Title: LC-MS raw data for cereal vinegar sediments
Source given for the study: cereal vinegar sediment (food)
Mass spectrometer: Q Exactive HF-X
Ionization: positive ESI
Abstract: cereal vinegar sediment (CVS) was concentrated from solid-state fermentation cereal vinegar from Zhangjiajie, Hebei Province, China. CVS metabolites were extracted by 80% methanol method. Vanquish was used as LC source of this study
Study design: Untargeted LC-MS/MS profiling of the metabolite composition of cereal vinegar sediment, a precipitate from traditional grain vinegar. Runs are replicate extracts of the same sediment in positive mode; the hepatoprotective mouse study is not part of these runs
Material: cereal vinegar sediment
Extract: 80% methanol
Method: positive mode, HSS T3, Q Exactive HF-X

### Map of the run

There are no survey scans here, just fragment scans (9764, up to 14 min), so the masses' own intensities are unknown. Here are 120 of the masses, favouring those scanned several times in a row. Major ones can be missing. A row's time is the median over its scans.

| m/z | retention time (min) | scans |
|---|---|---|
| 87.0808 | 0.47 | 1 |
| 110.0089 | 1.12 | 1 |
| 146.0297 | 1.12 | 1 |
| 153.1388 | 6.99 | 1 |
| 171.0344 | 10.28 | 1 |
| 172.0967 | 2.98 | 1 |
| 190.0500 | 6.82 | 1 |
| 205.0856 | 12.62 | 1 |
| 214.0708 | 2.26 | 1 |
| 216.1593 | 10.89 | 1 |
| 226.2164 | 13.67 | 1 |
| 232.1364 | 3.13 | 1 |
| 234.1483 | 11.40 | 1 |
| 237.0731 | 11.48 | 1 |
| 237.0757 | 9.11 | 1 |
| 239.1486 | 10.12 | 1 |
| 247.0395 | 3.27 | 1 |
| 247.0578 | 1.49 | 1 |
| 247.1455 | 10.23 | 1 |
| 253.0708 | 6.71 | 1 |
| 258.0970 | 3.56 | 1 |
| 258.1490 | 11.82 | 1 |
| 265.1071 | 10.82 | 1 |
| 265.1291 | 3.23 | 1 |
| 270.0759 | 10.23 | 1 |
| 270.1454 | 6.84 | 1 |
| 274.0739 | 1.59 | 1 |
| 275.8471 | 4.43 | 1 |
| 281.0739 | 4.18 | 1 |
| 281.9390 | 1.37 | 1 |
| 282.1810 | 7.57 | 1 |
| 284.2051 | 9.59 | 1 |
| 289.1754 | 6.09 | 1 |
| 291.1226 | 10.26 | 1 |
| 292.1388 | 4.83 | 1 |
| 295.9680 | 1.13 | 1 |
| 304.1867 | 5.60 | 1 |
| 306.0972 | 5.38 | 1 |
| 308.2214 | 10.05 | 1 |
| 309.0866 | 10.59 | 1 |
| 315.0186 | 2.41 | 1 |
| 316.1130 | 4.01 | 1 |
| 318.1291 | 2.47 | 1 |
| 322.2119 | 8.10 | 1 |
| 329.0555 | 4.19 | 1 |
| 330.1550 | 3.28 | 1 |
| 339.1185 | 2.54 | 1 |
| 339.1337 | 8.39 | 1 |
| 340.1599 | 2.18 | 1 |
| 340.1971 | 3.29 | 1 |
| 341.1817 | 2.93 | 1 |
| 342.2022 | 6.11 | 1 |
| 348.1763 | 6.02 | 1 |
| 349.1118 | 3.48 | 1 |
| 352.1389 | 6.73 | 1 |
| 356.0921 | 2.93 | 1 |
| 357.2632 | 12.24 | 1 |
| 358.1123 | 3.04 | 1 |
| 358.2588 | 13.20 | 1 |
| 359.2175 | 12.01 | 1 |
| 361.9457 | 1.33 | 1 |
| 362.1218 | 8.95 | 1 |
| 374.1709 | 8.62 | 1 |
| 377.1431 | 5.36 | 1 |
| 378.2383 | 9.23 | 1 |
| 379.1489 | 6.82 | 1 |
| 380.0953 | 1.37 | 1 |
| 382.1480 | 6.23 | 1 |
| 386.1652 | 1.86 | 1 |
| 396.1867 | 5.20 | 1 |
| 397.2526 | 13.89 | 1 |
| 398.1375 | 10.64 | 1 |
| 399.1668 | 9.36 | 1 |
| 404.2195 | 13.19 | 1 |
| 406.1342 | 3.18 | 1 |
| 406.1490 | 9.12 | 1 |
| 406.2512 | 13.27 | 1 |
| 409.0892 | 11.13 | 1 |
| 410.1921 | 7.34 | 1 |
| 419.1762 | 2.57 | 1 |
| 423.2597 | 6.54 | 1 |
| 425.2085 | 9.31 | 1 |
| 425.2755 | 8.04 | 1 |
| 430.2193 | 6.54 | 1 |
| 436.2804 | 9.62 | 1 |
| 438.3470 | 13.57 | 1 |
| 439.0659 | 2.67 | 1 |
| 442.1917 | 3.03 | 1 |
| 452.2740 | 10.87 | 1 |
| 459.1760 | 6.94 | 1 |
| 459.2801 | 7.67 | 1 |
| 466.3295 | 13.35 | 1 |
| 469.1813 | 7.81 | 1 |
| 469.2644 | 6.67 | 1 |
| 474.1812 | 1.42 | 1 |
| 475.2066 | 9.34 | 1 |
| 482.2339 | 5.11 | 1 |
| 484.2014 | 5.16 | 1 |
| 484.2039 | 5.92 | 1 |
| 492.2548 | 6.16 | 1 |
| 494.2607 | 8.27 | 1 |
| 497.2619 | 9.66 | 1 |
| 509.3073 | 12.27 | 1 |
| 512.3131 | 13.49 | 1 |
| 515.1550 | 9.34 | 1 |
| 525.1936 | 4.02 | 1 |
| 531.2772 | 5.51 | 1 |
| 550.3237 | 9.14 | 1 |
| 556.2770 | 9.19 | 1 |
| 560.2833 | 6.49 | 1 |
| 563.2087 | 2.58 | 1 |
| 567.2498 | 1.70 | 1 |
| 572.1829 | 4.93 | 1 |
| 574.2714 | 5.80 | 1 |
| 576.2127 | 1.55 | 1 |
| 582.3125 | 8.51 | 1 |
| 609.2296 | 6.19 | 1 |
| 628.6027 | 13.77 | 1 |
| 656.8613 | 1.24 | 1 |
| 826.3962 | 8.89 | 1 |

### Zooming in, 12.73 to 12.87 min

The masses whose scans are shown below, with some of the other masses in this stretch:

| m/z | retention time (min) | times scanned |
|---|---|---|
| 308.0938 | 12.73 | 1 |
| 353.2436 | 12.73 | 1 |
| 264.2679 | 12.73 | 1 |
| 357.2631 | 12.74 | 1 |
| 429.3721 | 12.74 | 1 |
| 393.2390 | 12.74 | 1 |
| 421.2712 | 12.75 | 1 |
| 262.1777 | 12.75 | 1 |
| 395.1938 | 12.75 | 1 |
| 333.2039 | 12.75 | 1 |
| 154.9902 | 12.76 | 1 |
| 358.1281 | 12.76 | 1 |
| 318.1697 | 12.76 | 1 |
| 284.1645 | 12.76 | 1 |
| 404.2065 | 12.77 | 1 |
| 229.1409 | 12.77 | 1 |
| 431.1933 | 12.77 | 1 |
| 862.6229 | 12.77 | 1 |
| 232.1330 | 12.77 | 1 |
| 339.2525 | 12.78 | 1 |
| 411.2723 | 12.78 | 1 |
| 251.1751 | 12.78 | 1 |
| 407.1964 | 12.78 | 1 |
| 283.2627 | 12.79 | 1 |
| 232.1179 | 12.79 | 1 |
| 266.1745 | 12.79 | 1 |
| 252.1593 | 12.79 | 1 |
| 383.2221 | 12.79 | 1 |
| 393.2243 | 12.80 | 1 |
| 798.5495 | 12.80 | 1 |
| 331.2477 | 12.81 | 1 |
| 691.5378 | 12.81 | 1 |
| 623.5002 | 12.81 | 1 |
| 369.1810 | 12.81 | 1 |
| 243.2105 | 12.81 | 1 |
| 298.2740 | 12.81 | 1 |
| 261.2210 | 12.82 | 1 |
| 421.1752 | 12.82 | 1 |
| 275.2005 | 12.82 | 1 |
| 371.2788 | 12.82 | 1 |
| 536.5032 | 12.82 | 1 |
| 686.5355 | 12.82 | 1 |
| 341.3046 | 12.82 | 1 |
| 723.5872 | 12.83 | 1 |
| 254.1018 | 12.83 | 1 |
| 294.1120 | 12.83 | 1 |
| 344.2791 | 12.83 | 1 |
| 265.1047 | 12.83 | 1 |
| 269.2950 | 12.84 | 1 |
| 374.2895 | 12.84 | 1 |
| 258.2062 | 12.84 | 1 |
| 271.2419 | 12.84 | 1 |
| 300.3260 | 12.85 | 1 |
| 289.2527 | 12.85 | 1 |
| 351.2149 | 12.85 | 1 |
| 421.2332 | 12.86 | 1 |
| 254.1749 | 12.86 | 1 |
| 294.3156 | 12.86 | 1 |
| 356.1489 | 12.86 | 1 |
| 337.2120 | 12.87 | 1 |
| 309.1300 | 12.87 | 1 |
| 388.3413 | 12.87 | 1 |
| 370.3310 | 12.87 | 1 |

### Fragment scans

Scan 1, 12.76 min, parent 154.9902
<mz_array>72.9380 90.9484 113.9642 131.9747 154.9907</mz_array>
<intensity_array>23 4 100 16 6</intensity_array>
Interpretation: Likely inorganic or metal-containing ion.

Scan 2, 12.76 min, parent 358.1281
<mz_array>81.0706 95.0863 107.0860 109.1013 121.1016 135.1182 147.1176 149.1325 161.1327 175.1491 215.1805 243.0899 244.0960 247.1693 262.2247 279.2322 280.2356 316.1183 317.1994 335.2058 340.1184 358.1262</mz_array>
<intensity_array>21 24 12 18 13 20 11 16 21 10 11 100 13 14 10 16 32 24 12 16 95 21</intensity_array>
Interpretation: Neutral losses: H2O to 340.1184, C2H2O to 316.1183. Low-mass fragments fit 161.1327 C12H17+, 147.1176 C11H15+, 121.1016 C9H13+, 109.1013 C8H13+, 107.0860 C8H11+, 95.0863 C7H11+, 81.0706 C6H9+. No confident formula. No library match.

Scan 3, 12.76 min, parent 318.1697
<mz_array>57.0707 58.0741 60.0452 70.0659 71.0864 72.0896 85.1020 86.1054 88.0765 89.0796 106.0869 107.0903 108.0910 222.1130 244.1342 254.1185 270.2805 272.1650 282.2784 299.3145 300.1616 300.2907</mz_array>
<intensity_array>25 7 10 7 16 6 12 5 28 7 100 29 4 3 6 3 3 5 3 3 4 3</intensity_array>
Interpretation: Composition C18H24NO4+; not identified further.
Peaks: 272.1650 C17H22NO2+; 244.1342 C15H18NO2+; 106.0869 C4H12NO2+; 88.0765 C4H10NO+; 85.1020 C6H13+; 71.0864 C5H11+; 70.0659 C4H8N+; 60.0452 C2H6NO+; 57.0707 C4H9+

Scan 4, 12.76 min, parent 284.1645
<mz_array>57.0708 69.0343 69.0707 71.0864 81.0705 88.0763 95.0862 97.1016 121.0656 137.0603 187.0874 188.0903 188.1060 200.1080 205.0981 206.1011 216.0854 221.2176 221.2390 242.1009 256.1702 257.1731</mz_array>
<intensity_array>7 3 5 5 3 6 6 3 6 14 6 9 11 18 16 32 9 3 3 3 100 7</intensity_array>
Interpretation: Tentative composition C18H22NO2+.
Peaks: 256.1702 C17H22NO+; 200.1080 C13H14NO+; 137.0603 C8H9O2+; 121.0656 C8H9O+; 95.0862 C7H11+; 88.0763 C4H10NO+; 71.0864 C5H11+; 69.0707 C5H9+; 57.0708 C4H9+

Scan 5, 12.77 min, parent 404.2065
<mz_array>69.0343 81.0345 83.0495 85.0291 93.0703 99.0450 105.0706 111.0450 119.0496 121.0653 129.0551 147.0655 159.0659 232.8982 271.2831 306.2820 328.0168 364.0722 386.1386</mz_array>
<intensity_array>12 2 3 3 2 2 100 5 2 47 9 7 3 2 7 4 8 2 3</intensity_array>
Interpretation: Likely formula C22H26O6 ([M+NH4]+, ion C22H30NO6+).
Structure candidates for C22H26O6 [M+NH4]+, most likely first: Cc1ccc(C2OC3COC(c4ccc(C)cc4)OC3C(C(O)CO)O2)cc1 (47%); Cc1ccc(C2OCC(C(O)C(O)C3COC(c4ccc(C)cc4)O3)O2)cc1 (9%); Cc1ccccc1C1OC2COC(c3ccccc3C)OC2C(C(O)CO)O1 (4%); Cc1ccc(C2OCC(C3OC(c4ccc(C)cc4)OC3C(O)CO)O2)cc1 (3%); none of these (37%)
Peaks: 147.0655 C6H11O4+; 129.0551 C6H9O3+; 121.0653 C8H9O+; 111.0450 C6H7O2+; 105.0706 C8H9+; 69.0343 C4H5O+

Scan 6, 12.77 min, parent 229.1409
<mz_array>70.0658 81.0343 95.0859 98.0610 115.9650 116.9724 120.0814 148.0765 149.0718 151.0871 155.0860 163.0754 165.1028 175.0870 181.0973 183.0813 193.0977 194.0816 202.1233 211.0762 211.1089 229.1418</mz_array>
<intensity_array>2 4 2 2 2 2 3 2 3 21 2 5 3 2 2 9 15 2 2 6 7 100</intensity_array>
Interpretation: No confident formula. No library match.

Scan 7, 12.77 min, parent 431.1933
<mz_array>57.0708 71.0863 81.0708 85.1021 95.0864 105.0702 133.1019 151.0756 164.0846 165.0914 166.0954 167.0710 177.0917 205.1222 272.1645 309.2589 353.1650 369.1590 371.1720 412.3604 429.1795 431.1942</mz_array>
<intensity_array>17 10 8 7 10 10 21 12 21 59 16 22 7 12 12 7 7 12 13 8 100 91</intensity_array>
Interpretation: Low-mass fragments fit 133.1019 C10H13+, 105.0702 C8H9+, 95.0864 C7H11+, 85.1021 C6H13+, 81.0708 C6H9+, 71.0863 C5H11+. No confident formula. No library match.

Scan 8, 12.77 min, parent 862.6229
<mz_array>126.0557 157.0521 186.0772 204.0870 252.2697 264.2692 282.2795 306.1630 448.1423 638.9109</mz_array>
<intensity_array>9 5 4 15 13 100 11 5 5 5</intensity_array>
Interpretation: Tentatively the lipid Hex2Cer 34:1;O2 (C46H87NO13, [M+H]+).
Peaks: 282.2795 C18H36NO+; 264.2692 C18H34N+; 252.2697 C17H34N+; 204.0870 C8H14NO5+; 186.0772 C8H12NO4+; 126.0557 C6H8NO2+

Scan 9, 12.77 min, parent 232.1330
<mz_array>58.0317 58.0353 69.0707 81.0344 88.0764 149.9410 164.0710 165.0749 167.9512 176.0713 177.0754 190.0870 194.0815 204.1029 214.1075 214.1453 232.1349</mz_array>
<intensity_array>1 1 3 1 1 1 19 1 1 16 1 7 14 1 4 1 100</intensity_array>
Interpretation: Composition C14H18NO2+; not identified further.
Peaks: 232.1349 C14H18NO2+ (precursor); 190.0870 C11H12NO2+; 176.0713 C10H10NO2+; 164.0710 C9H10NO2+; 88.0764 C4H10NO+; 69.0707 C5H9+

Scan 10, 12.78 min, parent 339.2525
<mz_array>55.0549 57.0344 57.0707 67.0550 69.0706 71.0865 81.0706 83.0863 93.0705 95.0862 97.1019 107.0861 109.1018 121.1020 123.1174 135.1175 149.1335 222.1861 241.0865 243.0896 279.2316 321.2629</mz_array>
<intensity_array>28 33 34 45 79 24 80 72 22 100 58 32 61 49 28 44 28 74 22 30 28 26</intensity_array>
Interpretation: Composition C20H35O4+; not identified further.
Peaks: 149.1335 C11H17+; 135.1175 C10H15+; 123.1174 C9H15+; 121.1020 C9H13+; 109.1018 C8H13+; 107.0861 C8H11+; 97.1019 C7H13+; 95.0862 C7H11+; 93.0705 C7H9+; 83.0863 C6H11+; 81.0706 C6H9+; 71.0865 C5H11+; 69.0706 C5H9+; 67.0550 C5H7+; 57.0707 C4H9+; 57.0344 C3H5O+; 55.0549 C4H7+

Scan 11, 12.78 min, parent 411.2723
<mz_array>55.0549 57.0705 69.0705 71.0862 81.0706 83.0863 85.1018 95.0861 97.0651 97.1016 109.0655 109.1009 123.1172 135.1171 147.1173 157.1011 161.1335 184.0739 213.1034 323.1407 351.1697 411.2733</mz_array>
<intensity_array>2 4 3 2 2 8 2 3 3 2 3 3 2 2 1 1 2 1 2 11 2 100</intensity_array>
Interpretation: Low-mass fragments fit 161.1335 C12H17+, 147.1173 C11H15+, 135.1171 C10H15+, 123.1172 C9H15+, 109.0655 C7H9O+, 97.1016 C7H13+, 97.0651 C6H9O+, 95.0861 C7H11+, 85.1018 C6H13+, 83.0863 C6H11+, 81.0706 C6H9+, 71.0862 C5H11+, 69.0705 C5H9+, 57.0705 C4H9+, 55.0549 C4H7+. No confident formula. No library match.

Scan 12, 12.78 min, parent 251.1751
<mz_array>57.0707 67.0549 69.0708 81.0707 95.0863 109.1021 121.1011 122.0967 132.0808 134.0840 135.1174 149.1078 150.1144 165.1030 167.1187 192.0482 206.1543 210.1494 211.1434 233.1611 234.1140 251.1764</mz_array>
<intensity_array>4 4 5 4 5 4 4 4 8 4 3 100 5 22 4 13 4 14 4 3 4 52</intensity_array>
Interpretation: Composition C14H23N2O2+; not identified further.
Peaks: 251.1764 C14H23N2O2+ (precursor); 210.1494 C12H20NO2+; 206.1543 C13H20NO+; 165.1030 C9H13N2O+; 149.1078 C9H13N2+; 132.0808 C9H10N+; 122.0967 C8H12N+; 95.0863 C7H11+; 81.0707 C6H9+; 69.0708 C5H9+; 67.0549 C5H7+; 57.0707 C4H9+

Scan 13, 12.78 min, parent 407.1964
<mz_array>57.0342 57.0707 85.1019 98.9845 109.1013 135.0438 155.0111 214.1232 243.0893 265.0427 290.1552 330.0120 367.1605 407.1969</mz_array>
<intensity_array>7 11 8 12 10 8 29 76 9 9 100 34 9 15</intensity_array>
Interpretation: Low-mass fragments fit 109.1013 C8H13+, 85.1019 C6H13+, 57.0342 C3H5O+. No confident formula. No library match.

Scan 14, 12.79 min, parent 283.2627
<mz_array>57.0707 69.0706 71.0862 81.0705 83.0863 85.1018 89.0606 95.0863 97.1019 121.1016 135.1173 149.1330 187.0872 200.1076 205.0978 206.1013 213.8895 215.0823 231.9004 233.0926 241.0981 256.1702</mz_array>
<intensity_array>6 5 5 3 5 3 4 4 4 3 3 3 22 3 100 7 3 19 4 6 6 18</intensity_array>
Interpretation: Tentative composition C18H35O2+. Some main peaks are unassigned, so the spectrum may be mixed.

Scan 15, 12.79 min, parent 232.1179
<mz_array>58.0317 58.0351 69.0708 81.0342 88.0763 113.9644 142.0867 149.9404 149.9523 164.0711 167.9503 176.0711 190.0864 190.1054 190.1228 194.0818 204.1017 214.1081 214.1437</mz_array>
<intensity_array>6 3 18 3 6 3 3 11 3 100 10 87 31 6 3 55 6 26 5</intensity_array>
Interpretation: Tentative composition C10H18NO5+.

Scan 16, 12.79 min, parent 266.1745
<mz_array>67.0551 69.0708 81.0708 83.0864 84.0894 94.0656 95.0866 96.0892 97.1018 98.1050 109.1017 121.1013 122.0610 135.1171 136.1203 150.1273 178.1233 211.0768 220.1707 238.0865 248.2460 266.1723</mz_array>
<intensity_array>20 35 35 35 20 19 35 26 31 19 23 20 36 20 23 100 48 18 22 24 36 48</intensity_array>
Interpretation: Composition C15H24NO3+; not identified further.
Peaks: 220.1707 C14H22NO+; 178.1233 C11H16NO+; 135.1171 C10H15+; 121.1013 C9H13+; 109.1017 C8H13+; 97.1018 C7H13+; 95.0866 C7H11+; 83.0864 C6H11+; 81.0708 C6H9+; 69.0708 C5H9+; 67.0551 C5H7+

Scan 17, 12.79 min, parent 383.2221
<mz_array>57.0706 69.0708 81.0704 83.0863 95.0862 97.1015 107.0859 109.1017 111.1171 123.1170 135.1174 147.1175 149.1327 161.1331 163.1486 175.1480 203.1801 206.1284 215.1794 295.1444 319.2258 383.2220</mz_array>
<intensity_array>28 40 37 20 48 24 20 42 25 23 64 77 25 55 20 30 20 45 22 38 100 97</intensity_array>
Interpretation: Low-mass fragments fit 163.1486 C12H19+, 161.1331 C12H17+, 149.1327 C11H17+, 147.1175 C11H15+, 135.1174 C10H15+, 123.1170 C9H15+, 111.1171 C8H15+, 109.1017 C8H13+, 107.0859 C8H11+, 97.1015 C7H13+, 95.0862 C7H11+, 83.0863 C6H11+, 81.0704 C6H9+, 57.0706 C4H9+. No confident formula. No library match.

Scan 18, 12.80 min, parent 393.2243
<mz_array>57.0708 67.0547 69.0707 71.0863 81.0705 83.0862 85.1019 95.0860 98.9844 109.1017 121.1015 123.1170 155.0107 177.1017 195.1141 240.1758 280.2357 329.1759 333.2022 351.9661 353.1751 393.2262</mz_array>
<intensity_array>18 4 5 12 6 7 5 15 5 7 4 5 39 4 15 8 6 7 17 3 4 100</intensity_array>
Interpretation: Tentative composition C20H34NaO6+. This spectrum alone may not be enough to confirm it.
Structure candidates for C20H34O6 [M+Na]+, most likely first: TXB2, CCCCCC(O)C=CC1OC(O)CC(O)C1CC=CCCCC(=O)O (29%); 6-keto-PGF1a, CCCCCC(O)C=CC1C(O)CC(O)C1CC(=O)CCCCC(=O)O (4%); none of these (67%)
Peaks: 393.2262 C20H34NaO6+ (precursor); 123.1170 C9H15+; 121.1015 C9H13+; 109.1017 C8H13+; 95.0860 C7H11+; 85.1019 C6H13+; 83.0862 C6H11+; 81.0705 C6H9+; 71.0863 C5H11+; 69.0707 C5H9+; 67.0547 C5H7+; 57.0708 C4H9+

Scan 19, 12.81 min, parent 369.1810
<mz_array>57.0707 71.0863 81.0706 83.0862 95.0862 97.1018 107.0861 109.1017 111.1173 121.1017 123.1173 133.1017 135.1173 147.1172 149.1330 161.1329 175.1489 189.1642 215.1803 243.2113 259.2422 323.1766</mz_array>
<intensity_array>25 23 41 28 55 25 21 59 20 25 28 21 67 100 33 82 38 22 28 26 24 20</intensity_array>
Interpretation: Ion C21H25N2O4+; neutral C21H24N2O4, RDBE 11; structure open.
Peaks: 323.1766 C20H23N2O2+; 189.1642 C14H21+; 175.1489 C13H19+; 161.1329 C12H17+; 149.1330 C11H17+; 147.1172 C11H15+; 135.1173 C10H15+; 133.1017 C10H13+; 123.1173 C9H15+; 121.1017 C9H13+; 111.1173 C8H15+; 109.1017 C8H13+; 107.0861 C8H11+; 97.1018 C7H13+; 95.0862 C7H11+; 83.0862 C6H11+; 81.0706 C6H9+; 71.0863 C5H11+; 57.0707 C4H9+

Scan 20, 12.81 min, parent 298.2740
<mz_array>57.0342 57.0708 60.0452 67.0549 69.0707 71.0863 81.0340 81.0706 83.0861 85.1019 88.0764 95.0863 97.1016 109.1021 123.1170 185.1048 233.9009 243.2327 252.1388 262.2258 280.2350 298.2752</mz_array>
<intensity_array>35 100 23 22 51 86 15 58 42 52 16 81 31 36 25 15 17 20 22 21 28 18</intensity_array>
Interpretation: Composition C18H36NO2+; not identified further.
Peaks: 298.2752 C18H36NO2+ (precursor); 243.2327 C15H31O2+; 123.1170 C9H15+; 109.1021 C8H13+; 97.1016 C7H13+; 95.0863 C7H11+; 88.0764 C4H10NO+; 85.1019 C6H13+; 83.0861 C6H11+; 81.0706 C6H9+; 81.0340 C5H5O+; 71.0863 C5H11+; 69.0707 C5H9+; 67.0549 C5H7+; 60.0452 C2H6NO+; 57.0708 C4H9+; 57.0342 C3H5O+

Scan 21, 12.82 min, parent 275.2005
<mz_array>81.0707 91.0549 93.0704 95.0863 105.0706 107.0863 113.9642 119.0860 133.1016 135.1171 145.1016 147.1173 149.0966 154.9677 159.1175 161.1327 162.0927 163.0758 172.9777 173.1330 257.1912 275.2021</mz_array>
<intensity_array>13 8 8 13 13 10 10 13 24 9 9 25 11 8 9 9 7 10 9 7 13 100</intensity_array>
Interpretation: Composition C18H27O2+; not identified further. Class: Fatty Acyls.
Peaks: 275.2021 C18H27O2+ (precursor); 257.1912 C18H25O+; 173.1330 C13H17+; 163.0758 C10H11O2+; 161.1327 C12H17+; 159.1175 C12H15+; 149.0966 C10H13O+; 147.1173 C11H15+; 145.1016 C11H13+; 135.1171 C10H15+; 133.1016 C10H13+; 119.0860 C9H11+; 107.0863 C8H11+; 105.0706 C8H9+; 95.0863 C7H11+; 93.0704 C7H9+; 91.0549 C7H7+; 81.0707 C6H9+

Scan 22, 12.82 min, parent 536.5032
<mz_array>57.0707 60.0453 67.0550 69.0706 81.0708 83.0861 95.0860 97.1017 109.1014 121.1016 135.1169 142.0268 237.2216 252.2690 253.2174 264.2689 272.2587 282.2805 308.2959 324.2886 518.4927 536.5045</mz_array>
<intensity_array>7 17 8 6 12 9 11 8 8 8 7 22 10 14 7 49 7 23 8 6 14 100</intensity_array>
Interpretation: Fragments are those of a ceramide. Mass fits Cer 18:1;O2/16:1, C34H65NO3, as [M+H]+. Double-bond positions are not determined.
Peaks: 536.5045 C34H66NO3+ (precursor); 308.2959 C20H38NO+; 282.2805 C18H36NO+; 272.2587 C16H34NO2+; 264.2689 C18H34N+; 253.2174 C16H29O2+; 252.2690 C17H34N+; 237.2216 C16H29O+; 135.1169 C10H15+; 121.1016 C9H13+; 109.1014 C8H13+; 97.1017 C7H13+; 95.0860 C7H11+; 83.0861 C6H11+; 81.0708 C6H9+; 69.0706 C5H9+; 67.0550 C5H7+; 60.0453 C2H6NO+; 57.0707 C4H9+

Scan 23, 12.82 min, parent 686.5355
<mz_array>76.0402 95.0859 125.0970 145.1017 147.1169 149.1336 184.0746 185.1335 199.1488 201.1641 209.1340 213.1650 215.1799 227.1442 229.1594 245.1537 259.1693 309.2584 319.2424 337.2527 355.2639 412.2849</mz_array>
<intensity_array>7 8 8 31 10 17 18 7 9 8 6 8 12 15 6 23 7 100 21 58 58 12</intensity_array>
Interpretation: Composition C42H72NO6+; not identified further. Class: Steroids and steroid derivatives.
Peaks: 412.2849 C23H40O6+•; 355.2639 C24H35O2+; 319.2424 C24H31+; 309.2584 C23H33+; 245.1537 C16H21O2+; 229.1594 C16H21O+; 227.1442 C16H19O+; 215.1799 C16H23+; 213.1650 C16H21+; 209.1340 C16H17+; 201.1641 C15H21+; 199.1488 C15H19+; 185.1335 C14H17+; 149.1336 C11H17+; 147.1169 C11H15+; 145.1017 C11H13+; 125.0970 C8H13O+; 95.0859 C7H11+; 76.0402 C2H6NO2+

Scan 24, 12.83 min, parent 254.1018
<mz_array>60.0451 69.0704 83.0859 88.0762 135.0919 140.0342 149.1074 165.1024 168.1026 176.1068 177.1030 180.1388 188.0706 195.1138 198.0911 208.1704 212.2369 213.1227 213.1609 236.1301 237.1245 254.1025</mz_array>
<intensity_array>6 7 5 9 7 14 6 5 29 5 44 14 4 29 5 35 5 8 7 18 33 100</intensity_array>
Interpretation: Tentative composition C12H16NO5+. Another ion of the same compound would help confirm this.

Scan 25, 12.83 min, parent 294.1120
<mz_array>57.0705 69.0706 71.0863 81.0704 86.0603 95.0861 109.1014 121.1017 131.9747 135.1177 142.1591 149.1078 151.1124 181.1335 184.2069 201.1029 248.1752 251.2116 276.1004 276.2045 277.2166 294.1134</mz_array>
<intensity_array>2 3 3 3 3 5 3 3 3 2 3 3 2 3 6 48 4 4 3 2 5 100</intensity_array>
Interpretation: Low-mass fragments fit 149.1078 C9H13N2+, 142.1591 C9H20N+, 135.1177 C10H15+, 121.1017 C9H13+, 109.1014 C8H13+, 95.0861 C7H11+, 86.0603 C4H8NO+, 81.0704 C6H9+, 71.0863 C5H11+, 69.0706 C5H9+. No confident formula. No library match.

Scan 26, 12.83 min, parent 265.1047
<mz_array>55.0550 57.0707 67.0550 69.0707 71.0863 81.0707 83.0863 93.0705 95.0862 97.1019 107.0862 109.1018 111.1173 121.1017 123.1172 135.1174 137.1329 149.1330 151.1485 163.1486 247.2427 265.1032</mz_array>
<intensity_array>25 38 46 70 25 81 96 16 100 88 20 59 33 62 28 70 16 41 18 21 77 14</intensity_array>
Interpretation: Low-mass fragments fit 137.1329 C10H17+, 135.1174 C10H15+, 123.1172 C9H15+, 121.1017 C9H13+, 111.1173 C8H15+, 109.1018 C8H13+, 107.0862 C8H11+, 97.1019 C7H13+, 95.0862 C7H11+, 93.0705 C7H9+, 83.0863 C6H11+, 81.0707 C6H9+, 71.0863 C5H11+, 69.0707 C5H9+, 67.0550 C5H7+, 57.0707 C4H9+, 55.0550 C4H7+. Formula candidates: C18H17S+, score 0.19; C12H18NaO5+, score 0.08. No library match.

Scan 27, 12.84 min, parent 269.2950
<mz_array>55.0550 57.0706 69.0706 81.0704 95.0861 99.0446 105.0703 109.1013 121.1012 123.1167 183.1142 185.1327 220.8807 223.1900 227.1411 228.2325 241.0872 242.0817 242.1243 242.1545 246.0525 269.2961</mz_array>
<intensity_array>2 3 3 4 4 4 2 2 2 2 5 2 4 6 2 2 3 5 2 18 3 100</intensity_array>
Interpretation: Low-mass fragments fit 69.0706 C5H9+, 57.0706 C4H9+, 55.0550 C4H7+. No confident formula. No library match.

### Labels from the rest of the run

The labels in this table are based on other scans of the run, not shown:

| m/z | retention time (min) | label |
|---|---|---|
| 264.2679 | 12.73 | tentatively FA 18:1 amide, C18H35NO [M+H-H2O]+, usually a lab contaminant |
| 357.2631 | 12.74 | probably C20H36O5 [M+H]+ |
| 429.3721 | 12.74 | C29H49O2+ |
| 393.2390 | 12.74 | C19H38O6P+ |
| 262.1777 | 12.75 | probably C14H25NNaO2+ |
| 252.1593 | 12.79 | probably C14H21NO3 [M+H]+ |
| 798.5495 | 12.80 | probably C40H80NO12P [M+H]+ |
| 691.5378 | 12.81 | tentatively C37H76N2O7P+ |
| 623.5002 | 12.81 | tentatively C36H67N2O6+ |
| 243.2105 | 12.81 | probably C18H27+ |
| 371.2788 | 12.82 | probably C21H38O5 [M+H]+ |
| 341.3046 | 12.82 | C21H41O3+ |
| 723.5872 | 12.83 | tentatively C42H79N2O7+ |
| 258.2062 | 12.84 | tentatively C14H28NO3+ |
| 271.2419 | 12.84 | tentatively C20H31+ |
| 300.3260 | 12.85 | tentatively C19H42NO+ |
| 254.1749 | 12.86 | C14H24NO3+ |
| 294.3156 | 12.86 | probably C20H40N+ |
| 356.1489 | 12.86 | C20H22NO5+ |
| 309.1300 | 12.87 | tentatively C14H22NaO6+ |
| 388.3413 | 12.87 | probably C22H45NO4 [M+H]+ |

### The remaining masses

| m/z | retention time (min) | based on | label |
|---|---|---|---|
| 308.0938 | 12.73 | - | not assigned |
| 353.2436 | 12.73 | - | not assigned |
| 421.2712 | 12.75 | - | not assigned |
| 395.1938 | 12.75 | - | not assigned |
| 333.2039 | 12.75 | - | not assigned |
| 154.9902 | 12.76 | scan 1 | probably an inorganic or metal-containing ion |
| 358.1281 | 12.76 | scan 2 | not assigned |
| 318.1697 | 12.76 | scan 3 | C18H24NO4+ |
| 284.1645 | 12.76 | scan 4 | tentatively C18H22NO2+ |
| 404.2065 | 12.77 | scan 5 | probably C22H26O6 [M+NH4]+ |
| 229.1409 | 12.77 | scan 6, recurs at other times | not assigned (perhaps background, or a peak's tail) |
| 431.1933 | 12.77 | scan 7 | not assigned |
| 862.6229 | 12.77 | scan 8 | tentatively Hex2Cer 34:1;O2, C46H87NO13 [M+H]+ |
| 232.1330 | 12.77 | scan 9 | C14H18NO2+ |
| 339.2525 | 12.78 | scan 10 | C20H35O4+ |
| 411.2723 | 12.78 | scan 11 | not assigned |
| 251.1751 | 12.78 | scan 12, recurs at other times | C14H23N2O2+ (perhaps background, or a peak's tail) |
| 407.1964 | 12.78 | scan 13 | not assigned |
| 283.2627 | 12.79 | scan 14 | tentatively C18H35O2+ (the spectrum may be mixed) |
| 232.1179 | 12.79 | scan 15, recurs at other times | tentatively C10H18NO5+ (perhaps background, or a peak's tail) |
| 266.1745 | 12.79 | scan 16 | C15H24NO3+ |
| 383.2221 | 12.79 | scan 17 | not assigned |
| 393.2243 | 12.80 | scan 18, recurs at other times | tentatively C20H34NaO6+ (perhaps background, or a peak's tail) |
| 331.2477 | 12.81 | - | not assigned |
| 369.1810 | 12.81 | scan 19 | C21H25N2O4+ |
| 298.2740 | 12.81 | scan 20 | C18H36NO2+ |
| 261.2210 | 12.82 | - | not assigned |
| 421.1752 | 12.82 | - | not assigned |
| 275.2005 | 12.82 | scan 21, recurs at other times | C18H27O2+ (perhaps background, or a peak's tail) |
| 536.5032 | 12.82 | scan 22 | Cer 18:1;O2/16:1, C34H65NO3 [M+H]+ |
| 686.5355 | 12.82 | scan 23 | C42H72NO6+ |
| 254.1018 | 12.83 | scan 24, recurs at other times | tentatively C12H16NO5+ (perhaps background, or a peak's tail) |
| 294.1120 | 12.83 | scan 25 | not assigned |
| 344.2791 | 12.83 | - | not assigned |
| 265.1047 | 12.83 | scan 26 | not assigned |
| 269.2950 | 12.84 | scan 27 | not assigned |
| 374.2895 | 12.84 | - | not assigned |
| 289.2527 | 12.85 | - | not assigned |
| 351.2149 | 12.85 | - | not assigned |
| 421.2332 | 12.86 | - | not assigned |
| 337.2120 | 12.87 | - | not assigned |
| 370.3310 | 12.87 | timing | probably [M+H-H2O]+ of the molecule that gives 388.3413 (C22H45NO4) |

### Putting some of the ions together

- At 12.87 min, 2 masses probably come from one molecule, C22H45NO4: 388.3413 [M+H]+ and 370.3310 [M+H-H2O]+.